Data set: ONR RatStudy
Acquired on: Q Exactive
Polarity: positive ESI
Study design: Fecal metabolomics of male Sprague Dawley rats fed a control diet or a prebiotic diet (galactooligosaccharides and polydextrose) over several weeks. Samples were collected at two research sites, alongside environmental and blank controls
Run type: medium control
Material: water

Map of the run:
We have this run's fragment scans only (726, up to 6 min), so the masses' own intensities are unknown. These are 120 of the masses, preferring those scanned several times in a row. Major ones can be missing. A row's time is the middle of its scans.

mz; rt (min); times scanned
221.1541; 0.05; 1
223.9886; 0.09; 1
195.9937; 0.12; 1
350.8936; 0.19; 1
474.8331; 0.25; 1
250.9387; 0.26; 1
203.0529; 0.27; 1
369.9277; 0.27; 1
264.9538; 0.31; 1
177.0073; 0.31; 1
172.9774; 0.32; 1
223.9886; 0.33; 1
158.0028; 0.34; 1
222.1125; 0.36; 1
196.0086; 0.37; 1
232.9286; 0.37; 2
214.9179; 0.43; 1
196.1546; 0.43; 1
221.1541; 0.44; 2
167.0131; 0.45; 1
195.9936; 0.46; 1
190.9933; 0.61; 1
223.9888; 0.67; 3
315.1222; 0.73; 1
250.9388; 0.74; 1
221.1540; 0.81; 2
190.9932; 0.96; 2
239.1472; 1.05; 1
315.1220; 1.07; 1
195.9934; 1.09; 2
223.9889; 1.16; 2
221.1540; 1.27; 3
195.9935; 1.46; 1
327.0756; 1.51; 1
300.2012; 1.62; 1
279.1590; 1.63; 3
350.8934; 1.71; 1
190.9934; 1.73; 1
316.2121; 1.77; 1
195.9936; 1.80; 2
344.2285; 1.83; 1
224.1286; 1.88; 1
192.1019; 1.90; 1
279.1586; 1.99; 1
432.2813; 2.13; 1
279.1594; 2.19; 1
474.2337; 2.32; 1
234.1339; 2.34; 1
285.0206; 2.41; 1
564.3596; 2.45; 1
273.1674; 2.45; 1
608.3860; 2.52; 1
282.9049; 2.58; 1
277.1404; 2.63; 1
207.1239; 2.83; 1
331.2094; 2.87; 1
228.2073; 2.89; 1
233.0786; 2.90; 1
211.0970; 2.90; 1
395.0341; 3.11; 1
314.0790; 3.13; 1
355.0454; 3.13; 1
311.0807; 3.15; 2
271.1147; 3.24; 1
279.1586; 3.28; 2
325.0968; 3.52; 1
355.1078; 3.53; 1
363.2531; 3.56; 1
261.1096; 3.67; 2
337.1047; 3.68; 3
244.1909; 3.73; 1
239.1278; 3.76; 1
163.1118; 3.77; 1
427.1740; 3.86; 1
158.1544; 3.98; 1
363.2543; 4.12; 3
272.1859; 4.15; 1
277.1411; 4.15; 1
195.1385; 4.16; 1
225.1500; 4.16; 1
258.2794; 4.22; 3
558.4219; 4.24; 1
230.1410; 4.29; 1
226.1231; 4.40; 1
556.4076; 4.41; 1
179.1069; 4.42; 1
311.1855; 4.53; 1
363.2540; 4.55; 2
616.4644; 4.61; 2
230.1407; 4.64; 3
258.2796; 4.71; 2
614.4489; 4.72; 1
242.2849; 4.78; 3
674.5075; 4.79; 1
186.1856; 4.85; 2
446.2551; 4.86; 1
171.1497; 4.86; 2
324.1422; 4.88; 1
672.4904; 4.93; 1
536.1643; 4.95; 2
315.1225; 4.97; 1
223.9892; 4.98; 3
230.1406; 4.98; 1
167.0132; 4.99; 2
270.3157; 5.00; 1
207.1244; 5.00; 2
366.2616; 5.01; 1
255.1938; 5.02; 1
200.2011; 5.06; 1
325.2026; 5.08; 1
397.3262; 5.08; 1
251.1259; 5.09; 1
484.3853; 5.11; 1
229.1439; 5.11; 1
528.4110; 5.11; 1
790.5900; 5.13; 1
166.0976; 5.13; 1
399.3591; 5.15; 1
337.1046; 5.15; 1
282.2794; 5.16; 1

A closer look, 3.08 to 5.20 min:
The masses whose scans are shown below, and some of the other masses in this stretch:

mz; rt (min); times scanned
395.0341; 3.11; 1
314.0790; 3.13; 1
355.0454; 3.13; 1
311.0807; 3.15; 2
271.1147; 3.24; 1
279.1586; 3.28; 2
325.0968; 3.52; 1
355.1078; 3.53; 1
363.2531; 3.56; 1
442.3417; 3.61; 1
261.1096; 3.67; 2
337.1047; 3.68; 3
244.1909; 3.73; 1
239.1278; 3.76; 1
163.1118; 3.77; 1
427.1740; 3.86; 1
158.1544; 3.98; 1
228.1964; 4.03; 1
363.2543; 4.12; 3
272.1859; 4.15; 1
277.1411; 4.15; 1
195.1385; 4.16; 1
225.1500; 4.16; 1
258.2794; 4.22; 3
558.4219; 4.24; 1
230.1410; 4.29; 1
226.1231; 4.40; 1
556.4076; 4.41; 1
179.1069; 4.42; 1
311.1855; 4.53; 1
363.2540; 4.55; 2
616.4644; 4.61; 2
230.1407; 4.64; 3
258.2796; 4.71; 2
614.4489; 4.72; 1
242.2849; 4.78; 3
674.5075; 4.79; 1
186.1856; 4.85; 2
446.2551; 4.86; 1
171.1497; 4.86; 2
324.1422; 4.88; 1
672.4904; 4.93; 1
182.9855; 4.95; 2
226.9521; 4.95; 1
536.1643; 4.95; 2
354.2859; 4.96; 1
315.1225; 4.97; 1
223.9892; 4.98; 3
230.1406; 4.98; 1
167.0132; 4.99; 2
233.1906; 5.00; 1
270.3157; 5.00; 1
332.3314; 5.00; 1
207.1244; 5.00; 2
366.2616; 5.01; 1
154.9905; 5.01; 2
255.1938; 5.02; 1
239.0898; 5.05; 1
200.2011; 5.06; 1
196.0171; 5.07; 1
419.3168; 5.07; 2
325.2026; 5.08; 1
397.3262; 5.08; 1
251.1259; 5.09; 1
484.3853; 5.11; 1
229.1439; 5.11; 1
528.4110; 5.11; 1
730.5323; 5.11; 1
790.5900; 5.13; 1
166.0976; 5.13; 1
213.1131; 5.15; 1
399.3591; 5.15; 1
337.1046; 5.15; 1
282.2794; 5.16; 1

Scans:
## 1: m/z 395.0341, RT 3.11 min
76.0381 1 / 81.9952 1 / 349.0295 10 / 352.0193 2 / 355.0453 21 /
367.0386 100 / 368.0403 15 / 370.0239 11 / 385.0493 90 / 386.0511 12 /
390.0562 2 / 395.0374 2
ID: Mass differences fit CO to 367.0386, CH2O2 to 349.0295. No formula scored well. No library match.

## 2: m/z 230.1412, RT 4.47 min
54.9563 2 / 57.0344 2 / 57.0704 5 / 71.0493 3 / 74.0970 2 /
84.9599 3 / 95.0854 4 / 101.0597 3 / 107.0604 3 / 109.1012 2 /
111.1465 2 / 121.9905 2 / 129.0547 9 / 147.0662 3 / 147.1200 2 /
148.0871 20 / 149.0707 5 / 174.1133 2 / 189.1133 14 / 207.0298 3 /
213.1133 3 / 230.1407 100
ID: Best ion formula, uncertain: C12H16N5+.
Assigned peaks: 57.0704 C4H9+ (loss of C8H7N5); 74.0970 C4H12N+ (loss of C8H4N4); 95.0854 C7H11+ (loss of C5H5N5); 107.0604 C6H7N2+ (loss of C6H9N3); 109.1012 C8H13+ (loss of C4H3N5); 147.0662 C7H7N4+ (loss of C5H9N); 148.0871 C8H10N3+ (loss of C4H6N2); 149.0707 C6H7N5+•; 189.1133 C10H13N4+ (loss of C2H3N); 213.1133 C12H13N4+ (loss of NH3); 230.1407 C12H16N5+ precursor

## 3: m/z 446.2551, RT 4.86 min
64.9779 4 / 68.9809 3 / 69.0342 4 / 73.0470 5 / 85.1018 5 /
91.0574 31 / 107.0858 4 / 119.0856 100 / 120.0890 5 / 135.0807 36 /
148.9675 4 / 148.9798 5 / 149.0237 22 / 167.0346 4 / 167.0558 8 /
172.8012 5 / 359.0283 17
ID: Likely formula C25H32O6 ([M+NH4]+, ion C25H36NO6+). This scan alone may not settle the call.
Assigned peaks: 85.1018 C6H13+; 107.0858 C8H11+; 119.0856 C9H11+; 135.0807 C9H11O+; 149.0237 C8H5O3+; 167.0346 C8H7O4+; 167.0558 C5H11O6+
Chance of each structure for C25H32O6 [M+NH4]+: Cc1ccc(C2OC(C(O)CO)C3OC(c4ccc(C)c(C)c4)OC(C)C3O2)cc1C 0.11; Cc1ccc(C2OC3COC(c4ccc(C(C)C)cc4)OC3C(C(O)CO)O2)cc1C 0.07; Cc1ccc(C2OCC3OC(c4ccc(C(C)C)cc4)OC(C(O)CO)C3O2)cc1C 0.04; not listed 0.78

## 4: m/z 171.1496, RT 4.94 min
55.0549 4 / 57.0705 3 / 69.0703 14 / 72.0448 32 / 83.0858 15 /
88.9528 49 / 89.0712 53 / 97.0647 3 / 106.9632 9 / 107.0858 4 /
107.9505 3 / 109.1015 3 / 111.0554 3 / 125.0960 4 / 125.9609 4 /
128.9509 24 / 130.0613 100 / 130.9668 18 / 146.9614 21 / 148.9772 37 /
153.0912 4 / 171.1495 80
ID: Likely formula C9H18N2O ([M+H]+, ion C9H19N2O+). Much of the strong signal is not assigned to this ion.

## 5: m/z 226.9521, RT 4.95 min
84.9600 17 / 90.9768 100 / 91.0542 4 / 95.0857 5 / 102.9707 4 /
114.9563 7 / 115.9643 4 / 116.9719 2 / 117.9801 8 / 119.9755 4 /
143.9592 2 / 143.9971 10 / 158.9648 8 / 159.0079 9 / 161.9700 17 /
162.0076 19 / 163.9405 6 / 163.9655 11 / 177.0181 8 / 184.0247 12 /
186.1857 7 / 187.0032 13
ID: Reads as salt cluster ion.

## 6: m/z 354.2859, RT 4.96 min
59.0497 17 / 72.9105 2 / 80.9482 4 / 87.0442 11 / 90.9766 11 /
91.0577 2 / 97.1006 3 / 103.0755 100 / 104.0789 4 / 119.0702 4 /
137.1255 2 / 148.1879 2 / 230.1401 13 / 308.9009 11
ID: Likely formula C17H36O6 ([M+NH4]+, ion C17H40NO6+). Class: Organooxygen compounds.
Assigned peaks: 59.0497 C3H7O+; 87.0442 C4H7O2+; 103.0755 C5H11O2+
Chance of each structure for C17H36O6 [M+NH4]+: CCCCCCOCCOCCOCCOCCOCCOC 0.15; not listed 0.85

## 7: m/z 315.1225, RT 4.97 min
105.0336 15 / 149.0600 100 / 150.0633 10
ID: Likely Diethylene glycol dibenzoate, O=C(OCCOCCOC(=O)c1ccccc1)c1ccccc1 or a close isomer (C18H18O5, [M+H]+).
Assigned peaks: 105.0336 C7H5O+; 149.0600 C9H9O2+ (loss of C9H10O3)
Chance of each structure for C18H18O5 [M+H]+: Diethylene glycol dibenzoate, O=C(OCCOCCOC(=O)c1ccccc1)c1ccccc1 0.42; not listed 0.58

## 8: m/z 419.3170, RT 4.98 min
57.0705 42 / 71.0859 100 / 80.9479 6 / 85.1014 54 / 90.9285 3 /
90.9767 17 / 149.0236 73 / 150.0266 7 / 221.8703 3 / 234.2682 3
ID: Likely formula C26H42O4 ([M+H]+, ion C26H43O4+).
Assigned peaks: 57.0705 C4H9+; 71.0859 C5H11+; 85.1014 C6H13+; 149.0236 C8H5O3+

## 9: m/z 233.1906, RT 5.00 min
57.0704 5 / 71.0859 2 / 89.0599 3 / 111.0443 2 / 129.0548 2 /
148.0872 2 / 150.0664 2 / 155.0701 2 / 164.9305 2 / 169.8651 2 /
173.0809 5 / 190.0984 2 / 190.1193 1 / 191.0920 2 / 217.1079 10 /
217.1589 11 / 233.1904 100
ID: Best ion formula, uncertain: C16H25O+.

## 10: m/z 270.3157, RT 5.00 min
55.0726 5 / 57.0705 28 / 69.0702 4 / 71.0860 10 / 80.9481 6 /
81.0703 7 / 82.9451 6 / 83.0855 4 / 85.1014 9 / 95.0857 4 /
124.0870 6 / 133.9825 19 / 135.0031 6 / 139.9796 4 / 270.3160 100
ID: Composition C18H40N+; not identified further.

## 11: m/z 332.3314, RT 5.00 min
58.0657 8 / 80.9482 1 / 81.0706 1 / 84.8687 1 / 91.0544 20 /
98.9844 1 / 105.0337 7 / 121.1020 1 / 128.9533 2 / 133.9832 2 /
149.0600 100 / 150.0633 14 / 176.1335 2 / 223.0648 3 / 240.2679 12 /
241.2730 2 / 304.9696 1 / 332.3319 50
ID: Composition C23H42N+; not identified further. Much of the strong signal is not assigned to this ion.

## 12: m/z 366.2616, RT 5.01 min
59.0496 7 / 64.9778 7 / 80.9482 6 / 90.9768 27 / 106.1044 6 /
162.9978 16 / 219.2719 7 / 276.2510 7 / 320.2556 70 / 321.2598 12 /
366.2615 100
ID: Mass differences fit CH2O2 to 320.2556. No formula scored well. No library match.

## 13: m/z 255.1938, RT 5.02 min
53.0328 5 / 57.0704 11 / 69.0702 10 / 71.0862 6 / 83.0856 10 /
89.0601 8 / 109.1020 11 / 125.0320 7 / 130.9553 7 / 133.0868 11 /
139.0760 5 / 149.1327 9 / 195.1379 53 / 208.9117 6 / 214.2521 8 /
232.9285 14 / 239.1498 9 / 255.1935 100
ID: No formula scored well. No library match.

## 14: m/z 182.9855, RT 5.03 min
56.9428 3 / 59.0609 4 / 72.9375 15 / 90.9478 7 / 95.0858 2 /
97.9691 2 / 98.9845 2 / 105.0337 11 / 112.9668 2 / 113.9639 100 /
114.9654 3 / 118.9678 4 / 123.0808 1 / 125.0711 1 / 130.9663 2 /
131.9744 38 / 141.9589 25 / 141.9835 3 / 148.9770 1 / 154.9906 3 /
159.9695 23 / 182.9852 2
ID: Reads as inorganic or metal-containing ion.

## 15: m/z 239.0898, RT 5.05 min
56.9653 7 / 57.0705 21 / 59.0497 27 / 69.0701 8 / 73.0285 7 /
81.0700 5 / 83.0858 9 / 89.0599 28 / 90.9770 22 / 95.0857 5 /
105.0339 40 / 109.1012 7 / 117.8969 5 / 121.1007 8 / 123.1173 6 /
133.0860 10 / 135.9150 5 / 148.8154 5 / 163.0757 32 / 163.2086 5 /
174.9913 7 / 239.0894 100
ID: Likely formula C10H16O5 ([M+Na]+, ion C10H16NaO5+). Another ion of the same compound would help confirm this.
Assigned peaks: 57.0705 C4H9+ (loss of C6H7NaO5); 59.0497 C3H7O+ (loss of C7H9NaO4); 69.0701 C5H9+ (loss of C5H7NaO5); 73.0285 C3H5O2+ (loss of C7H11NaO3); 81.0700 C6H9+ (loss of C4H7NaO5); 83.0858 C6H11+ (loss of C4H5NaO5); 89.0599 C4H9O2+ (loss of C6H7NaO3); 95.0857 C7H11+ (loss of C3H5NaO5); 105.0339 C7H5O+; 109.1012 C8H13+ (loss of C2H3NaO5); 121.1007 C9H13+ (loss of CH3NaO5); 133.0860 C6H13O3+ (loss of C4H3NaO2); 163.0757 C10H11O2+; 239.0894 C10H16NaO5+ precursor

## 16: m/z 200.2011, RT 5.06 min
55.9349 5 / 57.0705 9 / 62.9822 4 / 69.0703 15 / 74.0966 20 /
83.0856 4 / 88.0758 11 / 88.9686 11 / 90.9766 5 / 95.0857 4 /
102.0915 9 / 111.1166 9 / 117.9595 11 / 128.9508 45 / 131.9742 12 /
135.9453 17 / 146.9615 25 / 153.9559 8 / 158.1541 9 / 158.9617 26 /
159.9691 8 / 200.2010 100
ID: Likely formula C12H25NO ([M+H]+, ion C12H26NO+).

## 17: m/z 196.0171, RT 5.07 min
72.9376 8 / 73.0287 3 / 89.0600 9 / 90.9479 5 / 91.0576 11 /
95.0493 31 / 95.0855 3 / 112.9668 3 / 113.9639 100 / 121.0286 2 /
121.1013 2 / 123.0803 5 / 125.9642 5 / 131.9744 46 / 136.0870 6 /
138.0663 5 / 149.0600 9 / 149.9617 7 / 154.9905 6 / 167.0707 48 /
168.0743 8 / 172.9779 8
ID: Likely iron adduct ion: FeC6H10N3O+.

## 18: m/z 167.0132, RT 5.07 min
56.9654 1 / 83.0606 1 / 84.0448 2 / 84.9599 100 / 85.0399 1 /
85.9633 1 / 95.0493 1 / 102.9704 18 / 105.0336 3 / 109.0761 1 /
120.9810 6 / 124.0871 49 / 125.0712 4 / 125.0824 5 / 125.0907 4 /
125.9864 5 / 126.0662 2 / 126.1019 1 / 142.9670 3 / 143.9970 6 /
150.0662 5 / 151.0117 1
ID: Likely calcium adduct ion: CaC5H7N2O2+.

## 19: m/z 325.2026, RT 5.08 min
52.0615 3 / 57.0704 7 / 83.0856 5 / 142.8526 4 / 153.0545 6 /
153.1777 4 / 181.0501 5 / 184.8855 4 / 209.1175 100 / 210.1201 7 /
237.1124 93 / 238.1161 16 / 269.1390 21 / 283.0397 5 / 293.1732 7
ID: Likely formula C18H28O5 ([M+H]+, ion C18H29O5+).
Assigned peaks: 57.0704 C4H9+; 83.0856 C6H11+; 153.0545 C8H9O3+ (loss of C10H20O2); 181.0501 C9H9O4+ (loss of C9H20O); 209.1175 C12H17O3+ (loss of C6H12O2); 237.1124 C13H17O4+ (loss of C5H12O); 269.1390 C14H21O5+ (loss of C4H8); 293.1732 C17H25O4+ (loss of CH4O)

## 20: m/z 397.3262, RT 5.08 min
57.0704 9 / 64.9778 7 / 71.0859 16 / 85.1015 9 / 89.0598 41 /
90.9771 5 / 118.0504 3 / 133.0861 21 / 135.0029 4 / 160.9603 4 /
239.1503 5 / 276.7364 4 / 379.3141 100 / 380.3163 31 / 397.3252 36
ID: Mass differences fit H2O to 379.3141. No formula scored well. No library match.

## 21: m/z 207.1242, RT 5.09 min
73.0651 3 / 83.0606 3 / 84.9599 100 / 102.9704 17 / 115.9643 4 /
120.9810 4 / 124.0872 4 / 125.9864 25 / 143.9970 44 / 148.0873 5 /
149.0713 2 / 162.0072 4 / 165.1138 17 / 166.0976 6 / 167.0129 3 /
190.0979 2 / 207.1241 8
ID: Best ion formula, uncertain: C10H15N4O+. This spectrum alone may not be enough to confirm it. Much of the strong signal is not assigned to this ion.

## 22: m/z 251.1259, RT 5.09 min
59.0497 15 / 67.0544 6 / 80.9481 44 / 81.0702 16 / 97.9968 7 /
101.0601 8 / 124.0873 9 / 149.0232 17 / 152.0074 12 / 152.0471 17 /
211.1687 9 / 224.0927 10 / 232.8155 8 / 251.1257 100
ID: Composition C12H20NaO4+; not identified further. Another ion of the same compound would help confirm this.

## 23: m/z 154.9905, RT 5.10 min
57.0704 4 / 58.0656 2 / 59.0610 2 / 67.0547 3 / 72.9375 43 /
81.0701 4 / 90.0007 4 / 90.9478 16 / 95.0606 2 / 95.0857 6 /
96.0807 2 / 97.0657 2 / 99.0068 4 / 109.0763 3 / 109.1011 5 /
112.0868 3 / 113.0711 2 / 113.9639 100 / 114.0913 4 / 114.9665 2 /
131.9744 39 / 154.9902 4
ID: Reads as inorganic or metal-containing ion.

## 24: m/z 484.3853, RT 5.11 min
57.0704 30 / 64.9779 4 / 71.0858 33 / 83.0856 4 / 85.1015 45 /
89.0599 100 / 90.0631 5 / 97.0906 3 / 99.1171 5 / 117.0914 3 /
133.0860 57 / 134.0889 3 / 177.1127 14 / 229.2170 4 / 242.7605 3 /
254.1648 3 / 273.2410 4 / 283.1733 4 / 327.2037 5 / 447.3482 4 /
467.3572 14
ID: Tentatively CCCCCCCCCCOCCOCCOCCOCCOCCOCCOCCO or a related isomer (C24H50O8, [M+NH4]+).
Assigned peaks: 57.0704 C4H9+; 71.0858 C5H11+; 83.0856 C6H11+; 85.1015 C6H13+; 89.0599 C4H9O2+; 99.1171 C7H15+; 133.0860 C6H13O3+; 177.1127 C8H17O4+; 327.2037 C14H31O8+ (loss of C10H23N); 467.3572 C24H51O8+ (loss of NH3)

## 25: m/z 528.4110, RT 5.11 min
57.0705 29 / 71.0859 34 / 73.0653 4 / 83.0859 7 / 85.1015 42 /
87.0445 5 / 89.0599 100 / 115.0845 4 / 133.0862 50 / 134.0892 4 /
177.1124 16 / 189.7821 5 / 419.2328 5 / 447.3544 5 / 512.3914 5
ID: Likely CCCCCCCCCCOCCOCCOCCOCCOCCOCCOCCOCCO or a close isomer (C26H54O9, [M+NH4]+).
Assigned peaks: 57.0705 C4H9+; 71.0859 C5H11+; 83.0859 C6H11+; 85.1015 C6H13+; 87.0445 C4H7O2+; 89.0599 C4H9O2+; 133.0862 C6H13O3+; 177.1124 C8H17O4+

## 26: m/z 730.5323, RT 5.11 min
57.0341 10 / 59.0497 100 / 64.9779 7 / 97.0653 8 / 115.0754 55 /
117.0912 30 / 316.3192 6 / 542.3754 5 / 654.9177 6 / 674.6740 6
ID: Best ion formula, uncertain: C36H76NO13+.
Assigned peaks: 57.0341 C3H5O+; 59.0497 C3H7O+; 97.0653 C6H9O+; 115.0754 C6H11O2+; 117.0912 C6H13O2+
Chance of each structure for C36H72O13 [M+NH4]+: CC(O)COC(C)COC(C)COC(C)COC(C)COC(C)COC(C)COC(C)COC(C)COC(C)COC(C)COCC1CO1 (in silico) 0.12; not listed 0.88

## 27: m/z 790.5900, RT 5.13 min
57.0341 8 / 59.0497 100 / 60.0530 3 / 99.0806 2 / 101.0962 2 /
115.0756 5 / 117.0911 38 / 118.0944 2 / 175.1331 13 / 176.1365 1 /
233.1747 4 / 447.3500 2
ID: Likely CC(O)COC(C)COC(C)COC(C)COC(C)COC(C)COC(C)COC(C)COC(C)COC(C)COC(C)COC(C)COC(C)CO (C39H80O14, [M+NH4]+).
Assigned peaks: 57.0341 C3H5O+; 59.0497 C3H7O+; 115.0756 C6H11O2+; 117.0911 C6H13O2+; 175.1331 C9H19O3+; 233.1747 C12H25O4+
Chance of each structure for C39H80O14 [M+NH4]+: CC(O)COC(C)COC(C)COC(C)COC(C)COC(C)COC(C)COC(C)COC(C)COC(C)COC(C)COC(C)COC(C)CO 0.77; not listed 0.23

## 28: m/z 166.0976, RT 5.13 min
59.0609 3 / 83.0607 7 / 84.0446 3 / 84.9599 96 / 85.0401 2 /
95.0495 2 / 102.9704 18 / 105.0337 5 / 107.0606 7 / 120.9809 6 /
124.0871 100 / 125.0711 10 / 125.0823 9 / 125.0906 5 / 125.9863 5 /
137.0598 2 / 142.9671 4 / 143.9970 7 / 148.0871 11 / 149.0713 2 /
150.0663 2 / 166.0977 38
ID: Best ion formula, uncertain: C8H12N3O+.

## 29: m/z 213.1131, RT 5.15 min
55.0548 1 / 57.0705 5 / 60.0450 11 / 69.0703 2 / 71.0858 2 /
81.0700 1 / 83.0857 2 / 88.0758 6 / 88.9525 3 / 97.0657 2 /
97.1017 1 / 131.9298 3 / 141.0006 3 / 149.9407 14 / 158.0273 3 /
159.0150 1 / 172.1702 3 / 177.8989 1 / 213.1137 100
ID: Best ion formula, uncertain: C11H17O4+. This spectrum alone may not be enough to confirm it.

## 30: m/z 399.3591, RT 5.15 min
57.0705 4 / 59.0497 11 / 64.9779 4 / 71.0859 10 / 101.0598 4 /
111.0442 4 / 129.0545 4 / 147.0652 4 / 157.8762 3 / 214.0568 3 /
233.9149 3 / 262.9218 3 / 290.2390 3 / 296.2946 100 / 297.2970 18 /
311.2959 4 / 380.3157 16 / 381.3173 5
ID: Likely pendecamaine, CCCCCCCCCCCCCCCC(=O)NCCC[N+](C)(C)CC(=O)[O-] or a close isomer (C23H46N2O3, [M+H]+). Class: Carboxylic acids and derivatives.
Assigned peaks: 57.0705 C4H9+; 59.0497 C3H7O+; 71.0859 C5H11+; 101.0598 C5H9O2+; 296.2946 C19H38NO+ (loss of C4H9NO2); 311.2959 C20H39O2+ (loss of C3H8N2O)

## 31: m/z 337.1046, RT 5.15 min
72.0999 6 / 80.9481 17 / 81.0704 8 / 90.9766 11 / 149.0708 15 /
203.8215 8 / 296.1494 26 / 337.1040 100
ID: Best ion formula, uncertain: C18H18NaO5+. Another ion of the same compound would help confirm this.

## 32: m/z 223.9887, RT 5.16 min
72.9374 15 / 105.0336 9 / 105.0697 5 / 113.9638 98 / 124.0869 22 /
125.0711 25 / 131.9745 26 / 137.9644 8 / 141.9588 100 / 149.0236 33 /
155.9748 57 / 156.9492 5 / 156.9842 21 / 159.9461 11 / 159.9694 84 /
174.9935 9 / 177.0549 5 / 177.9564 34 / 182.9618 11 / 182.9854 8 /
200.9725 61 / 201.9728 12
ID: Reads as inorganic or metal-containing ion.

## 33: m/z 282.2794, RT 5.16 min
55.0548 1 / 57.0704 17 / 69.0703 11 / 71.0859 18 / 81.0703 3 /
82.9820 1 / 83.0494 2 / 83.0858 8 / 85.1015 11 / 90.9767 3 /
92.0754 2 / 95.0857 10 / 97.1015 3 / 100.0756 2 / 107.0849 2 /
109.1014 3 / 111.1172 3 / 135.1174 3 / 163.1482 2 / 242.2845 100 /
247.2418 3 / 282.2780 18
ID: Best ion formula, uncertain: C18H36NO+.
Assigned peaks: 57.0704 C4H9+; 69.0703 C5H9+; 71.0859 C5H11+; 83.0858 C6H11+ (loss of C12H25NO); 85.1015 C6H13+ (loss of C12H23NO); 95.0857 C7H11+ (loss of C11H25NO); 282.2780 C18H36NO+ precursor
Chance of each structure for C18H37NO2 [M+H-H2O]+: N-[(2S,3R)-3-hydroxyhexadecan-2-yl]acetamide, CCCCCCCCCCCCCC(O)C(C)NC(C)=O 0.16; N-(16-hydroxyhexadecyl)acetamide, CC(=O)NCCCCCCCCCCCCCCCCO 0.05; N-(1-hydroxyhexadecan-2-yl)acetamide, CCCCCCCCCCCCCCC(CO)NC(C)=O 0.03; not listed 0.76

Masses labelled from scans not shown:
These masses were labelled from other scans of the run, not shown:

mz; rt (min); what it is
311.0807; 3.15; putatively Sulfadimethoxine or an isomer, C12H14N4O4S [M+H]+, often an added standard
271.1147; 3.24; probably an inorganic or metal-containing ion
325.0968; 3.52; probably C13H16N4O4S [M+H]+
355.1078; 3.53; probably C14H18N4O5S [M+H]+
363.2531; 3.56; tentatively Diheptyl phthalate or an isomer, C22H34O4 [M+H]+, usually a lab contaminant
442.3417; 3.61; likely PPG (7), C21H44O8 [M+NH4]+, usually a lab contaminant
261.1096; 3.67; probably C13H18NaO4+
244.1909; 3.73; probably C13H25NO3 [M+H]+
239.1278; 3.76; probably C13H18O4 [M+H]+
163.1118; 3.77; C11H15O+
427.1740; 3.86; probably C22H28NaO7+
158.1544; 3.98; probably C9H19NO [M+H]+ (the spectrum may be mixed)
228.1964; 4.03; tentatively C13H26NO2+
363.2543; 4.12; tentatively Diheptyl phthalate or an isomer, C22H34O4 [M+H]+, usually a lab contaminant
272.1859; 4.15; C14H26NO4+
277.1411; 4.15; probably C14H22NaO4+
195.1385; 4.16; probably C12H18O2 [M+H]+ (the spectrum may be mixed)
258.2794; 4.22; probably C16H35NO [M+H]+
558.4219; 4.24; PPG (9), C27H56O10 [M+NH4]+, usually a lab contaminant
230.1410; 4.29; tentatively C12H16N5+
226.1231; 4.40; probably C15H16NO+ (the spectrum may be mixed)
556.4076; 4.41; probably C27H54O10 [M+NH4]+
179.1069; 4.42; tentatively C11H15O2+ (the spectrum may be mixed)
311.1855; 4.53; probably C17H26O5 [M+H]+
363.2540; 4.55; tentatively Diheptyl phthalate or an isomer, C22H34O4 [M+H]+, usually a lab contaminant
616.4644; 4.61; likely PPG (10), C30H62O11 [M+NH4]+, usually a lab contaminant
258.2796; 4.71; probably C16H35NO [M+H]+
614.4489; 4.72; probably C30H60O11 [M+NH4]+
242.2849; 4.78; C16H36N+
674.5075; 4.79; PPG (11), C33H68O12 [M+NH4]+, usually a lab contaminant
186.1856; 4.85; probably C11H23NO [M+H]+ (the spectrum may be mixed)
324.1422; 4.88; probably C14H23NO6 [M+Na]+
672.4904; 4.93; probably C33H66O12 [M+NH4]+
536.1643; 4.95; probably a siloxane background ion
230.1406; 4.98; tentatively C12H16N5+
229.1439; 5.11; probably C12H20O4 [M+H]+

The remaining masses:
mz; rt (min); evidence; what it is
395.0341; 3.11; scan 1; unknown
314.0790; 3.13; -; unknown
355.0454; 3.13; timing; probably [M+2Na-H]+ of the molecule that gives 311.0807 (putatively Sulfadimethoxine or an isomer), often an added standard
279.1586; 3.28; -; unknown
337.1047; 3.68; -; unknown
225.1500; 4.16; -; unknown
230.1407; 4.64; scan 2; tentatively C12H16N5+
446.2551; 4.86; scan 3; probably C25H32O6 [M+NH4]+
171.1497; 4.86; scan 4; probably C9H18N2O [M+H]+ (the spectrum may be mixed)
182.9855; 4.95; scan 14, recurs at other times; probably an inorganic or metal-containing ion (perhaps background, or a peak's tail)
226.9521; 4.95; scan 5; probably a salt cluster ion
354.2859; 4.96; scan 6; probably C17H36O6 [M+NH4]+
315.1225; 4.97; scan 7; likely Diethylene glycol dibenzoate or an isomer, C18H18O5 [M+H]+, usually a lab contaminant
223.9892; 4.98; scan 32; probably an inorganic or metal-containing ion
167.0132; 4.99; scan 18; probably a calcium adduct ion
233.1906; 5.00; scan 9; tentatively C16H25O+
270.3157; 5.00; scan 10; probably C18H40N+
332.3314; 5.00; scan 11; probably C23H42N+ (the spectrum may be mixed)
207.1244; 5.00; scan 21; tentatively C10H15N4O+ (the spectrum may be mixed)
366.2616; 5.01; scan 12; unknown
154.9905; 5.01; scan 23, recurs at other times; probably an inorganic or metal-containing ion (perhaps background, or a peak's tail)
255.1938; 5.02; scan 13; unknown
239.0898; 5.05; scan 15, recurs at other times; probably C10H16O5 [M+Na]+ (perhaps background, or a peak's tail)
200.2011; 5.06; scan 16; probably C12H25NO [M+H]+
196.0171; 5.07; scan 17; probably an iron adduct ion
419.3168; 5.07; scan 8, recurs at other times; probably C26H42O4 [M+H]+ (perhaps background, or a peak's tail)
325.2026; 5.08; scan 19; probably C18H28O5 [M+H]+
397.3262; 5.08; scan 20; unknown
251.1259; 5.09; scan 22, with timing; probably [M+Na]+ of the molecule that gives 229.1439 (C12H20O4)
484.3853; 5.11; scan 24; tentatively CCCCCCCCCCOCCOCCOCCOCCOCCOCCOCCO or an isomer, C24H50O8 [M+NH4]+, usually a lab contaminant
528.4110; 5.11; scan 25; likely CCCCCCCCCCOCCOCCOCCOCCOCCOCCOCCOCCO or an isomer, C26H54O9 [M+NH4]+, usually a lab contaminant
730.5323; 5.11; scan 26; tentatively C36H76NO13+
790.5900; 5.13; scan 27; likely CC(O)COC(C)COC(C)COC(C)COC(C)COC(C)COC(C)COC(C)COC(C)COC(C)COC(C)COC(C)COC(C)CO, C39H80O14 [M+NH4]+, usually a lab contaminant
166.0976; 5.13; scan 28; tentatively C8H12N3O+
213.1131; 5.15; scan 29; tentatively C11H17O4+
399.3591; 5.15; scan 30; likely pendecamaine or an isomer, C23H46N2O3 [M+H]+, usually a lab contaminant
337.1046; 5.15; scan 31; tentatively C18H18NaO5+
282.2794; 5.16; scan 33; tentatively C18H36NO+

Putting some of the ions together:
- At 3.15 min, 2 masses probably come from one molecule, putatively Sulfadimethoxine or an isomer (C12H14N4O4S), often an added standard: 311.0807 [M+H]+ and 355.0454 [M+2Na-H]+.
- At 5.11 min, 2 masses probably come from one molecule, C12H20O4: 229.1439 [M+H]+ and 251.1259 [M+Na]+.